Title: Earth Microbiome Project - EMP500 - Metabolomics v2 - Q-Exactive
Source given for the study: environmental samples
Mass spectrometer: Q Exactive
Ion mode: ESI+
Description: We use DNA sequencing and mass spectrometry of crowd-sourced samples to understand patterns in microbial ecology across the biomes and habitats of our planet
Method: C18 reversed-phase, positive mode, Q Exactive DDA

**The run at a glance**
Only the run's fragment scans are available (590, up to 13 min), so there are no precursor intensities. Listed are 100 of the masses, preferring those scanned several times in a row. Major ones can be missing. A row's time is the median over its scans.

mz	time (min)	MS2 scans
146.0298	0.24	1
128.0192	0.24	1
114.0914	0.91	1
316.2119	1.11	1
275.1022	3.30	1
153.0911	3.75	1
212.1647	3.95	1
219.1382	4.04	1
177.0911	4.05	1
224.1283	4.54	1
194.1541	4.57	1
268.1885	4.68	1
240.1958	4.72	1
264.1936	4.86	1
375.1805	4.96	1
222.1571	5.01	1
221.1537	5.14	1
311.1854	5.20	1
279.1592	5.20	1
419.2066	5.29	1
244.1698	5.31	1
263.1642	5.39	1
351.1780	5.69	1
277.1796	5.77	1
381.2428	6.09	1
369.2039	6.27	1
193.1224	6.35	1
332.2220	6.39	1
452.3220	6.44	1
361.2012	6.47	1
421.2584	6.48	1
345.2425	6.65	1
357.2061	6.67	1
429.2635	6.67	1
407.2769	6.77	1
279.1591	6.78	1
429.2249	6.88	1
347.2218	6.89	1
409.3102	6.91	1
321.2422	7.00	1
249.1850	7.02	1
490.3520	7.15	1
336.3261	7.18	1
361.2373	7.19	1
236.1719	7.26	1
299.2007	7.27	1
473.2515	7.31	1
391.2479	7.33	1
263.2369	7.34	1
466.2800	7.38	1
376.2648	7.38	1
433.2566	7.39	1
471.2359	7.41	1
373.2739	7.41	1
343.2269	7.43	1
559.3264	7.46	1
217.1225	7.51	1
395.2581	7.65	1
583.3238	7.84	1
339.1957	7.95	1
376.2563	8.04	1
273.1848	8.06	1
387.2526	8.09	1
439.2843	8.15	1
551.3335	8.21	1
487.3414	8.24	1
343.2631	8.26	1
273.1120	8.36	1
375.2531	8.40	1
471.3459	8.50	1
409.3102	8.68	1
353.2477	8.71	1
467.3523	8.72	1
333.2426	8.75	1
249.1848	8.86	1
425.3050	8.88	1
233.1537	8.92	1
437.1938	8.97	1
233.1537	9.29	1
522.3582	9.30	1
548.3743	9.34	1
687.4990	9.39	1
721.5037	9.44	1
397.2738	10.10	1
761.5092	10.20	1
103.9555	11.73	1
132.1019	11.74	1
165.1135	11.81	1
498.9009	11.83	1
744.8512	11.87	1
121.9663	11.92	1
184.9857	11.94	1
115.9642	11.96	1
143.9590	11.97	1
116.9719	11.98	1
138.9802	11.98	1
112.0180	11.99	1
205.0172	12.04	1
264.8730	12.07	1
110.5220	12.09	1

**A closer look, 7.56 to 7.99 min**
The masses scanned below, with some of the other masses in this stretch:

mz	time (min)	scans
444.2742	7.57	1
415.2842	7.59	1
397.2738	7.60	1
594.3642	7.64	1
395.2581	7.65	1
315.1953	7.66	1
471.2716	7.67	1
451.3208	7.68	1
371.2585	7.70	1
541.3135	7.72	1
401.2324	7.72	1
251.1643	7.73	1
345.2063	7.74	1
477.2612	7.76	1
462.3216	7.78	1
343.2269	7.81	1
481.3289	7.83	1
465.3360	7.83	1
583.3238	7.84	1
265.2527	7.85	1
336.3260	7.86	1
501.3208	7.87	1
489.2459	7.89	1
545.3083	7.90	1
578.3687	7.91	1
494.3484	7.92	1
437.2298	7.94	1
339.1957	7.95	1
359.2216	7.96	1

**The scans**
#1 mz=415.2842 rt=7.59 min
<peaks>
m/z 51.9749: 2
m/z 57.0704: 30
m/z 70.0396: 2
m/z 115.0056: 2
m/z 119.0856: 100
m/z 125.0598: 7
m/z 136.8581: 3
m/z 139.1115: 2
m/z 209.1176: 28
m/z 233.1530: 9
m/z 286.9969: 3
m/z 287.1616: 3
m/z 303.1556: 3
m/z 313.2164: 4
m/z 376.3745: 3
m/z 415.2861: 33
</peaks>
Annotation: Tentative composition C26H39O4+.
Annotated peaks:
  m/z 415.2861 C26H39O4+ (precursor)
  m/z 313.2164 C21H29O2+
  m/z 233.1530 C15H21O2+
  m/z 209.1176 C12H17O3+
  m/z 125.0598 C7H9O2+
  m/z 119.0856 C9H11+
  m/z 57.0704 C4H9+

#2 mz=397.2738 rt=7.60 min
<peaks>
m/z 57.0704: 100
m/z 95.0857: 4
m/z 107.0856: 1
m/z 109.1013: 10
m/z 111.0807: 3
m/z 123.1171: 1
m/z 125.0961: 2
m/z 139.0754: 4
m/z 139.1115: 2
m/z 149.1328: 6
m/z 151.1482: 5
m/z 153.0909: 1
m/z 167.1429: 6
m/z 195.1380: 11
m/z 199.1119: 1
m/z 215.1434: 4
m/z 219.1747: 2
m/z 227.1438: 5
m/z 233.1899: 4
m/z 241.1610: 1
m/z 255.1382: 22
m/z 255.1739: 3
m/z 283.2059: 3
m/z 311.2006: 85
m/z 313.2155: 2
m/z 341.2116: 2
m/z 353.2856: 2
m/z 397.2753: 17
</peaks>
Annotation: Ion formula C26H37O3+; adduct and structure open.
Annotated peaks:
  m/z 397.2753 C26H37O3+ (precursor)
  m/z 311.2006 C21H27O2+ (C5H10O lost)
  m/z 255.1382 C17H19O2+
  m/z 233.1899 C16H25O+
  m/z 227.1438 C16H19O+
  m/z 215.1434 C15H19O+
  m/z 195.1380 C12H19O2+
  m/z 167.1429 C11H19O+
  m/z 151.1482 C11H19+
  m/z 149.1328 C11H17+
  m/z 139.0754 C8H11O2+
  m/z 109.1013 C8H13+
  m/z 57.0704 C4H9+

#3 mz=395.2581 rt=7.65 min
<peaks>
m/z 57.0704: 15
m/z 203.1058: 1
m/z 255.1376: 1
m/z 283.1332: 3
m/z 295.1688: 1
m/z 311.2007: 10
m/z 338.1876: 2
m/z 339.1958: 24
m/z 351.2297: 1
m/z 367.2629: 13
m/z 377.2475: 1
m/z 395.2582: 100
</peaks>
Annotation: Tentative composition C26H35O3+.
Annotated peaks:
  m/z 395.2582 C26H35O3+ (precursor)
  m/z 367.2629 C25H35O2+ (CO lost)
  m/z 339.1958 C22H27O3+ (C4H8 lost)
  m/z 311.2007 C21H27O2+ (C5H8O lost)
  m/z 283.1332 C18H19O3+
  m/z 57.0704 C4H9+

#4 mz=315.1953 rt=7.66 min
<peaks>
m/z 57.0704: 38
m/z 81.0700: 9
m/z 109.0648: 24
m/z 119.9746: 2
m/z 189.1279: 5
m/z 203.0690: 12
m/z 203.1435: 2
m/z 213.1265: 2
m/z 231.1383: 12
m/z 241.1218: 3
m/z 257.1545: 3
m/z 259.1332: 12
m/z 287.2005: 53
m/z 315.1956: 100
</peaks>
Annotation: Ion formula C20H27O3+; adduct and structure open.
Annotated peaks:
  m/z 315.1956 C20H27O3+ (precursor)
  m/z 287.2005 C19H27O2+ (CO lost)
  m/z 259.1332 C16H19O3+ (C4H8 lost)
  m/z 257.1545 C17H21O2+ (C3H6O lost)
  m/z 241.1218 C16H17O2+ (C4H10O lost)
  m/z 231.1383 C15H19O2+ (C5H8O lost)
  m/z 213.1265 C15H17O+
  m/z 189.1279 C13H17O+
  m/z 109.0648 C7H9O+
  m/z 81.0700 C6H9+
  m/z 57.0704 C4H9+

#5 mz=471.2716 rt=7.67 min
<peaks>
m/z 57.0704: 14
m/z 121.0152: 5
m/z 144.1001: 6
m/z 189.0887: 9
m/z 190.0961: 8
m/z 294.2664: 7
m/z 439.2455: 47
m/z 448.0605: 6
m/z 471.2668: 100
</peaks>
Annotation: Precursor loses CH4O to 439.2455. By mass alone: 57.0704 C4H9+.

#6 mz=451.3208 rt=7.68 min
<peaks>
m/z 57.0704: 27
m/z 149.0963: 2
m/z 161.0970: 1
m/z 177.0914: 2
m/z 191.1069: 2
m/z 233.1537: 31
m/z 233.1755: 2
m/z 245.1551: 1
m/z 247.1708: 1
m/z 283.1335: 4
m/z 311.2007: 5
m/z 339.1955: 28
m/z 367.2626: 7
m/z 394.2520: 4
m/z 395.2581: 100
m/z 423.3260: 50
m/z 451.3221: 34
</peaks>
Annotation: Ion formula C30H43O3+; adduct and structure open.
Annotated peaks:
  m/z 451.3221 C30H43O3+ (precursor)
  m/z 423.3260 C29H43O2+ (CO lost)
  m/z 395.2581 C26H35O3+ (C4H8 lost)
  m/z 367.2626 C25H35O2+ (C5H8O lost)
  m/z 339.1955 C22H27O3+
  m/z 311.2007 C21H27O2+
  m/z 233.1537 C15H21O2+
  m/z 57.0704 C4H9+

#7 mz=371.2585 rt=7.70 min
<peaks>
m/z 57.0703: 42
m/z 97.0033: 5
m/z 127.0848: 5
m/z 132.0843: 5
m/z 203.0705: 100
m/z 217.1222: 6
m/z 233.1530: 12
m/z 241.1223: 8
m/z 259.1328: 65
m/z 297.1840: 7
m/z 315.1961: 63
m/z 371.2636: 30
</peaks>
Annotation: Ion formula C24H35O3+; adduct and structure open.
Annotated peaks:
  m/z 315.1961 C20H27O3+ (C4H8 lost)
  m/z 297.1840 C20H25O2+ (C4H10O lost)
  m/z 259.1328 C16H19O3+
  m/z 241.1223 C16H17O2+
  m/z 233.1530 C15H21O2+
  m/z 217.1222 C14H17O2+
  m/z 203.0705 C12H11O3+
  m/z 57.0703 C4H9+

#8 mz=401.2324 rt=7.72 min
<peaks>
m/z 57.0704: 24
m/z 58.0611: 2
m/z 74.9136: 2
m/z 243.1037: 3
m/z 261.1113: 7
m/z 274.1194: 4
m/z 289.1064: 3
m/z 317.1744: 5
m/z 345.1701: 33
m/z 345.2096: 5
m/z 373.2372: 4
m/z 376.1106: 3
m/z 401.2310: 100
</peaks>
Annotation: Tentative composition C24H33O5+.
Annotated peaks:
  m/z 401.2310 C24H33O5+ (precursor)
  m/z 373.2372 C23H33O4+ (CO lost)
  m/z 345.1701 C20H25O5+ (C4H8 lost)
  m/z 317.1744 C19H25O4+ (C5H8O lost)
  m/z 289.1064 C16H17O5+
  m/z 274.1194 C16H18O4+•
  m/z 261.1113 C15H17O4+
  m/z 57.0704 C4H9+

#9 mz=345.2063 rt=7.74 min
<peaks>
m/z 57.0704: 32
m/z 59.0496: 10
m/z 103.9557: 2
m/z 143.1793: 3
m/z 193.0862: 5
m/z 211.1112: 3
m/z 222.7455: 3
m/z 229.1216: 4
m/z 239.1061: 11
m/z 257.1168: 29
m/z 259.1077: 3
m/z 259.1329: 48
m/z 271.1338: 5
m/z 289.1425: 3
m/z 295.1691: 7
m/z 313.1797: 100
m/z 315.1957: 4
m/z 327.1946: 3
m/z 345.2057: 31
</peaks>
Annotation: Ion formula C21H29O4+; adduct and structure open.
Annotated peaks:
  m/z 345.2057 C21H29O4+ (precursor)
  m/z 315.1957 C20H27O3+ (CH2O lost)
  m/z 313.1797 C20H25O3+ (CH4O lost)
  m/z 295.1691 C20H23O2+
  m/z 271.1338 C17H19O3+ (C4H10O lost)
  m/z 259.1329 C16H19O3+ (C5H10O lost)
  m/z 257.1168 C16H17O3+ (C5H12O lost)
  m/z 229.1216 C15H17O2+
  m/z 193.0862 C11H13O3+
  m/z 59.0496 C3H7O+
  m/z 57.0704 C4H9+

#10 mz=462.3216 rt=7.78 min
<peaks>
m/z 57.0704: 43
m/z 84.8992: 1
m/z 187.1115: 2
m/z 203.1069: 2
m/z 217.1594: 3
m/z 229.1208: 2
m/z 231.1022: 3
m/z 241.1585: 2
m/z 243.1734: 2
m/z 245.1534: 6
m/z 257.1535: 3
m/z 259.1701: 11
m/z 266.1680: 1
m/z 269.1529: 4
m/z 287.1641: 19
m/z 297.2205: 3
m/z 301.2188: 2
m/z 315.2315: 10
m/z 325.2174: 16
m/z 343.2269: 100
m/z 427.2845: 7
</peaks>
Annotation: Ion formula C27H44NO5+; adduct and structure open.
Annotated peaks:
  m/z 427.2845 C27H39O4+ (H2O + NH3 lost)
  m/z 343.2269 C22H31O3+
  m/z 315.2315 C21H31O2+
  m/z 287.1641 C18H23O3+
  m/z 259.1701 C17H23O2+
  m/z 245.1534 C16H21O2+
  m/z 57.0704 C4H9+

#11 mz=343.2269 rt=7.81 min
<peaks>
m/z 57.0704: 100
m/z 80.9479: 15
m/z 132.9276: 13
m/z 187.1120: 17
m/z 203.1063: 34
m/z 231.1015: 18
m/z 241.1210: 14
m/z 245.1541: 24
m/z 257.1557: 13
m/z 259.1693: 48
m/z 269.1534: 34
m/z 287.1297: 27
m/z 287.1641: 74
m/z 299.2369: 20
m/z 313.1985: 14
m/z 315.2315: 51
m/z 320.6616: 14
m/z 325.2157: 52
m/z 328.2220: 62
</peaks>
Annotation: Ion formula C22H31O3+; adduct and structure open.
Annotated peaks:
  m/z 325.2157 C22H29O2+ (H2O lost)
  m/z 315.2315 C21H31O2+ (CO lost)
  m/z 299.2369 C21H31O+ (CO2 lost)
  m/z 287.1641 C18H23O3+ (C4H8 lost)
  m/z 269.1534 C18H21O2+ (C4H10O lost)
  m/z 259.1693 C17H23O2+ (C5H8O lost)
  m/z 245.1541 C16H21O2+ (C6H10O lost)
  m/z 231.1015 C14H15O3+
  m/z 203.1063 C13H15O2+
  m/z 187.1120 C13H15O+
  m/z 57.0704 C4H9+

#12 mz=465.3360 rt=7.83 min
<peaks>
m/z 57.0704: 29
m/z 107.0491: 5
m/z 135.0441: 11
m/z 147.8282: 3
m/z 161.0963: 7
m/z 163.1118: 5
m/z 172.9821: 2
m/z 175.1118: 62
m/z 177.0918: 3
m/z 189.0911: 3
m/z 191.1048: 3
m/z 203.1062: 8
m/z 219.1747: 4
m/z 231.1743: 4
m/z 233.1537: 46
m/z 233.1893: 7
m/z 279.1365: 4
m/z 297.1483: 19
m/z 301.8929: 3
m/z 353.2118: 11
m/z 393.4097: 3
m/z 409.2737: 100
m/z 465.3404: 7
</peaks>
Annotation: Ion C31H45O3+, likely [M+H]+ of C31H44O3; structure open.
Annotated peaks:
  m/z 465.3404 C31H45O3+ (precursor)
  m/z 409.2737 C27H37O3+ (C4H8 lost)
  m/z 353.2118 C23H29O3+
  m/z 297.1483 C19H21O3+
  m/z 233.1893 C16H25O+
  m/z 233.1537 C15H21O2+
  m/z 231.1743 C16H23O+
  m/z 203.1062 C13H15O2+
  m/z 175.1118 C12H15O+
  m/z 163.1118 C11H15O+
  m/z 161.0963 C11H13O+
  m/z 135.0441 C8H7O2+
  m/z 107.0491 C7H7O+
  m/z 57.0704 C4H9+

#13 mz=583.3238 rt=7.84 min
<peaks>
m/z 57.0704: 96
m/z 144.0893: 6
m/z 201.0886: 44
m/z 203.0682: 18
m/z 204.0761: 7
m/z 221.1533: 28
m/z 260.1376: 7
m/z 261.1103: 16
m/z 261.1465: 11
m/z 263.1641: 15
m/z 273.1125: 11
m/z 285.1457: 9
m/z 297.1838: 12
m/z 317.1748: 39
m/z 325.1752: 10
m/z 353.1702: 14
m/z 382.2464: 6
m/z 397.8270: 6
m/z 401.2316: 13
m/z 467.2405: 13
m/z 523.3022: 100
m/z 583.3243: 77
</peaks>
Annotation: Ion C32H48NaO8+, likely [M+Na]+ of C32H48O8; structure open.
Annotated peaks:
  m/z 583.3243 C32H48NaO8+ (precursor)
  m/z 523.3022 C30H44NaO6+ (C2H4O2 lost)
  m/z 467.2405 C26H36NaO6+
  m/z 401.2316 C24H33O5+
  m/z 317.1748 C19H25O4+
  m/z 297.1838 C20H25O2+
  m/z 285.1457 C16H22NaO3+
  m/z 273.1125 C16H17O4+
  m/z 263.1641 C16H23O3+
  m/z 261.1465 C14H22NaO3+
  m/z 261.1103 C13H18NaO4+
  m/z 221.1533 C14H21O2+
  m/z 203.0682 C10H12NaO3+
  m/z 201.0886 C11H14NaO2+
  m/z 57.0704 C4H9+

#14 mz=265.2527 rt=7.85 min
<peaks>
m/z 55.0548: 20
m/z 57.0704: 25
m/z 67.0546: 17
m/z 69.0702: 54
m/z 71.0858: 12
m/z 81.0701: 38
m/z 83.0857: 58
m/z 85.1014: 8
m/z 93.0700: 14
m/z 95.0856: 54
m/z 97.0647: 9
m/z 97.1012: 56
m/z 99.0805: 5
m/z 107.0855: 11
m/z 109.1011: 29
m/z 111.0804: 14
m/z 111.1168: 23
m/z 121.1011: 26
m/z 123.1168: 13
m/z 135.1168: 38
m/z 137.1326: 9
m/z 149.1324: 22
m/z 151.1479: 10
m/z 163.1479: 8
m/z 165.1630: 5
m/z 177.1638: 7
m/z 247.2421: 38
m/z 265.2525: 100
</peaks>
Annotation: Ion formula C18H33O+; adduct and structure open. Class: Fatty Acyls.
Annotated peaks:
  m/z 265.2525 C18H33O+ (precursor)
  m/z 247.2421 C18H31+ (H2O lost)
  m/z 177.1638 C13H21+ (C5H12O lost)
  m/z 165.1630 C12H21+
  m/z 163.1479 C12H19+
  m/z 151.1479 C11H19+
  m/z 149.1324 C11H17+
  m/z 137.1326 C10H17+
  m/z 135.1168 C10H15+
  m/z 123.1168 C9H15+
  m/z 121.1011 C9H13+
  m/z 111.1168 C8H15+
  m/z 111.0804 C7H11O+
  m/z 109.1011 C8H13+
  m/z 107.0855 C8H11+
  m/z 99.0805 C6H11O+
  m/z 97.1012 C7H13+
  m/z 97.0647 C6H9O+
  m/z 95.0856 C7H11+
  m/z 93.0700 C7H9+
  m/z 85.1014 C6H13+
  m/z 83.0857 C6H11+
  m/z 81.0701 C6H9+
  m/z 71.0858 C5H11+
  m/z 69.0702 C5H9+
  m/z 67.0546 C5H7+
  m/z 57.0704 C4H9+
  m/z 55.0548 C4H7+

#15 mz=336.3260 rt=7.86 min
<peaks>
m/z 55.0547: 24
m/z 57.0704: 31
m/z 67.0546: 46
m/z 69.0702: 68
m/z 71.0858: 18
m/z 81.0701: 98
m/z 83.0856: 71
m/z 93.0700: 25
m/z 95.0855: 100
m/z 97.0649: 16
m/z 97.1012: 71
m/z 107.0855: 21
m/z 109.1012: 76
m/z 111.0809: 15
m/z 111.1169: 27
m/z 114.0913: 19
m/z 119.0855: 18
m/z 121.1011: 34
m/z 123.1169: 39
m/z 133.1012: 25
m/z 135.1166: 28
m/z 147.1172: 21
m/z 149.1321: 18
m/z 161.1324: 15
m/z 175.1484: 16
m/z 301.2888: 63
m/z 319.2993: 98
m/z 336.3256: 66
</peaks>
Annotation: Ion C22H42NO+, likely [M+H]+ of C22H41NO; structure open.
Annotated peaks:
  m/z 336.3256 C22H42NO+ (precursor)
  m/z 319.2993 C22H39O+ (NH3 lost)
  m/z 301.2888 C22H37+ (H2O + NH3 lost)
  m/z 175.1484 C13H19+
  m/z 161.1324 C12H17+
  m/z 149.1321 C11H17+
  m/z 147.1172 C11H15+
  m/z 135.1166 C10H15+
  m/z 133.1012 C10H13+
  m/z 123.1169 C9H15+
  m/z 121.1011 C9H13+
  m/z 119.0855 C9H11+
  m/z 114.0913 C6H12NO+
  m/z 111.1169 C8H15+
  m/z 111.0809 C7H11O+
  m/z 109.1012 C8H13+
  m/z 107.0855 C8H11+
  m/z 97.1012 C7H13+
  m/z 97.0649 C6H9O+
  m/z 95.0855 C7H11+
  m/z 93.0700 C7H9+
  m/z 83.0856 C6H11+
  m/z 81.0701 C6H9+
  m/z 71.0858 C5H11+
  m/z 69.0702 C5H9+
  m/z 67.0546 C5H7+
  m/z 57.0704 C4H9+
  m/z 55.0547 C4H7+

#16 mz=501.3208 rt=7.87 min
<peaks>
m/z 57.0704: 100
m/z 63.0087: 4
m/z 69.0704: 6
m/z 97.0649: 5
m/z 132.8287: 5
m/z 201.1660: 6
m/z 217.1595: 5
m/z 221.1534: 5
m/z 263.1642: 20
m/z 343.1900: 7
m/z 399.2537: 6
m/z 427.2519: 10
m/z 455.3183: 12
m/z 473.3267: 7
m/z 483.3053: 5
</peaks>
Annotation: Ion C30H45O6+, likely [M+H]+ of C30H44O6; structure open.
Annotated peaks:
  m/z 473.3267 C29H45O5+ (CO lost)
  m/z 399.2537 C25H35O4+
  m/z 343.1900 C21H27O4+
  m/z 263.1642 C16H23O3+
  m/z 221.1534 C14H21O2+
  m/z 217.1595 C15H21O+
  m/z 97.0649 C6H9O+
  m/z 69.0704 C5H9+
  m/z 57.0704 C4H9+

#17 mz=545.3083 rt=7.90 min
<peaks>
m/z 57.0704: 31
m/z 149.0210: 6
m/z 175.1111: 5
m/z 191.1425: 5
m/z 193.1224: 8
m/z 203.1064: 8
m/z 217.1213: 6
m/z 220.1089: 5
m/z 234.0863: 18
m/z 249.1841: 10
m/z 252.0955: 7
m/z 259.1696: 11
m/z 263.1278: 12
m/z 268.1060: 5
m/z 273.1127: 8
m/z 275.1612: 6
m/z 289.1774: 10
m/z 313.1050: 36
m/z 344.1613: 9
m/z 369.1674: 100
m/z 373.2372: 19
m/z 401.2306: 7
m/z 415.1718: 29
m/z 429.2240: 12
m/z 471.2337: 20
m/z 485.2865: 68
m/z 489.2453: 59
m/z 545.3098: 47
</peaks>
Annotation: Ion C29H46NaO8+, likely [M+Na]+ of C29H46O8; structure open.
Annotated peaks:
  m/z 545.3098 C29H46NaO8+ (precursor)
  m/z 489.2453 C25H38NaO8+ (C4H8 lost)
  m/z 485.2865 C27H42NaO6+ (C2H4O2 lost)
  m/z 471.2337 C25H36NaO7+ (C4H10O lost)
  m/z 429.2240 C23H34NaO6+
  m/z 415.1718 C21H28NaO7+
  m/z 401.2306 C22H34NaO5+
  m/z 373.2372 C23H33O4+
  m/z 369.1674 C20H26NaO5+
  m/z 313.1050 C16H18NaO5+
  m/z 289.1774 C16H26NaO3+
  m/z 275.1612 C15H24NaO3+
  m/z 273.1127 C16H17O4+
  m/z 263.1278 C15H19O4+
  m/z 259.1696 C17H23O2+
  m/z 249.1841 C16H25O2+
  m/z 234.0863 C11H15NaO4+•
  m/z 203.1064 C13H15O2+
  m/z 193.1224 C12H17O2+
  m/z 191.1425 C13H19O+
  m/z 175.1111 C12H15O+
  m/z 149.0210 C6H6NaO3+
  m/z 57.0704 C4H9+

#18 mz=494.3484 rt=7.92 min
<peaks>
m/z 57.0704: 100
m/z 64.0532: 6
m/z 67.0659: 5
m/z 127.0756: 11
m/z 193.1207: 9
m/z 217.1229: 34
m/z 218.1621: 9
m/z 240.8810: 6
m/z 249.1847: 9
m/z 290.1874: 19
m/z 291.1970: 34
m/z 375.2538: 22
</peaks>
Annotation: By mass alone: 127.0756 C7H11O2+, 57.0704 C4H9+.

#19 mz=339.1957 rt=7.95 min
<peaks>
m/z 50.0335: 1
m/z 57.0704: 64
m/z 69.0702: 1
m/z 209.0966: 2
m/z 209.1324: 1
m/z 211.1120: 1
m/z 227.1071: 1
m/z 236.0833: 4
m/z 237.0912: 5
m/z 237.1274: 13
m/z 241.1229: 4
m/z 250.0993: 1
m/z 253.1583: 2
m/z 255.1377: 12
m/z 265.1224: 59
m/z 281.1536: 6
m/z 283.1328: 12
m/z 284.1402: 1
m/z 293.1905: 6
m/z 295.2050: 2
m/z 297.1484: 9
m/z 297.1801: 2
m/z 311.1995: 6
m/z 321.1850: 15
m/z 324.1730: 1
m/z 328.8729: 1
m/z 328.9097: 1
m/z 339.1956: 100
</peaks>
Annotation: Ion formula C22H27O3+; adduct and structure open.
Annotated peaks:
  m/z 339.1956 C22H27O3+ (precursor)
  m/z 321.1850 C22H25O2+ (H2O lost)
  m/z 311.1995 C21H27O2+ (CO lost)
  m/z 297.1484 C19H21O3+ (C3H6 lost)
  m/z 293.1905 C21H25O+ (CH2O2 lost)
  m/z 283.1328 C18H19O3+ (C4H8 lost)
  m/z 281.1536 C19H21O2+ (C3H6O lost)
  m/z 265.1224 C18H17O2+ (C4H10O lost)
  m/z 255.1377 C17H19O2+ (C5H8O lost)
  m/z 241.1229 C16H17O2+ (C6H10O lost)
  m/z 237.1274 C17H17O+
  m/z 237.0912 C16H13O2+
  m/z 57.0704 C4H9+

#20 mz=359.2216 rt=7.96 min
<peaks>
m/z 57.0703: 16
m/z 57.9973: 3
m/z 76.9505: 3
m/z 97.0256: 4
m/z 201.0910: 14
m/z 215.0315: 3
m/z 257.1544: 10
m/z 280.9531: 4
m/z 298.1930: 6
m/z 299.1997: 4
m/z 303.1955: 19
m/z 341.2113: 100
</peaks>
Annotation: Ion formula C22H31O4+; adduct and structure open. Class: Benzopyrans.
Annotated peaks:
  m/z 341.2113 C22H29O3+ (H2O lost)
  m/z 303.1955 C19H27O3+ (C3H4O lost)
  m/z 257.1544 C17H21O2+
  m/z 201.0910 C13H13O2+
  m/z 57.0703 C4H9+

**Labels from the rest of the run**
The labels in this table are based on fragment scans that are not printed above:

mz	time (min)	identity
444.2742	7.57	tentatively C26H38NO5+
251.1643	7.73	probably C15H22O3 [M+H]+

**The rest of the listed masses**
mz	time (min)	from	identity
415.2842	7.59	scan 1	tentatively C26H39O4+
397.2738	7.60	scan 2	C26H37O3+
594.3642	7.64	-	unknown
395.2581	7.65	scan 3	tentatively C26H35O3+
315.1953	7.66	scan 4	C20H27O3+
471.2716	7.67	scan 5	unknown
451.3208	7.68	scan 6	C30H43O3+
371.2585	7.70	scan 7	C24H35O3+
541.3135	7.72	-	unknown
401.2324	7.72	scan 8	tentatively C24H33O5+
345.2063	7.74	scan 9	C21H29O4+
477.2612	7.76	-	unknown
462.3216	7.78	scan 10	C27H44NO5+
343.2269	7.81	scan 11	C22H31O3+
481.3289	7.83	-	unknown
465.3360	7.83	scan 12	probably C31H44O3 [M+H]+
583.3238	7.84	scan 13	probably C32H48O8 [M+Na]+
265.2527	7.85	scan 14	C18H33O+
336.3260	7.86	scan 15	probably C22H41NO [M+H]+
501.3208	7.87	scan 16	probably C30H44O6 [M+H]+
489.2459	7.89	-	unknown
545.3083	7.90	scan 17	probably C29H46O8 [M+Na]+
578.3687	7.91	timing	probably [M+NH4]+ of the molecule that gives 583.3238 (C32H48O8)
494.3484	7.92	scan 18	unknown
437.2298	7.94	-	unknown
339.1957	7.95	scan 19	C22H27O3+
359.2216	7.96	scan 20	C22H31O4+

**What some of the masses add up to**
- At 7.84 min, 2 masses probably come from one molecule, C32H48O8: 583.3238 [M+Na]+ and 578.3687 [M+NH4]+.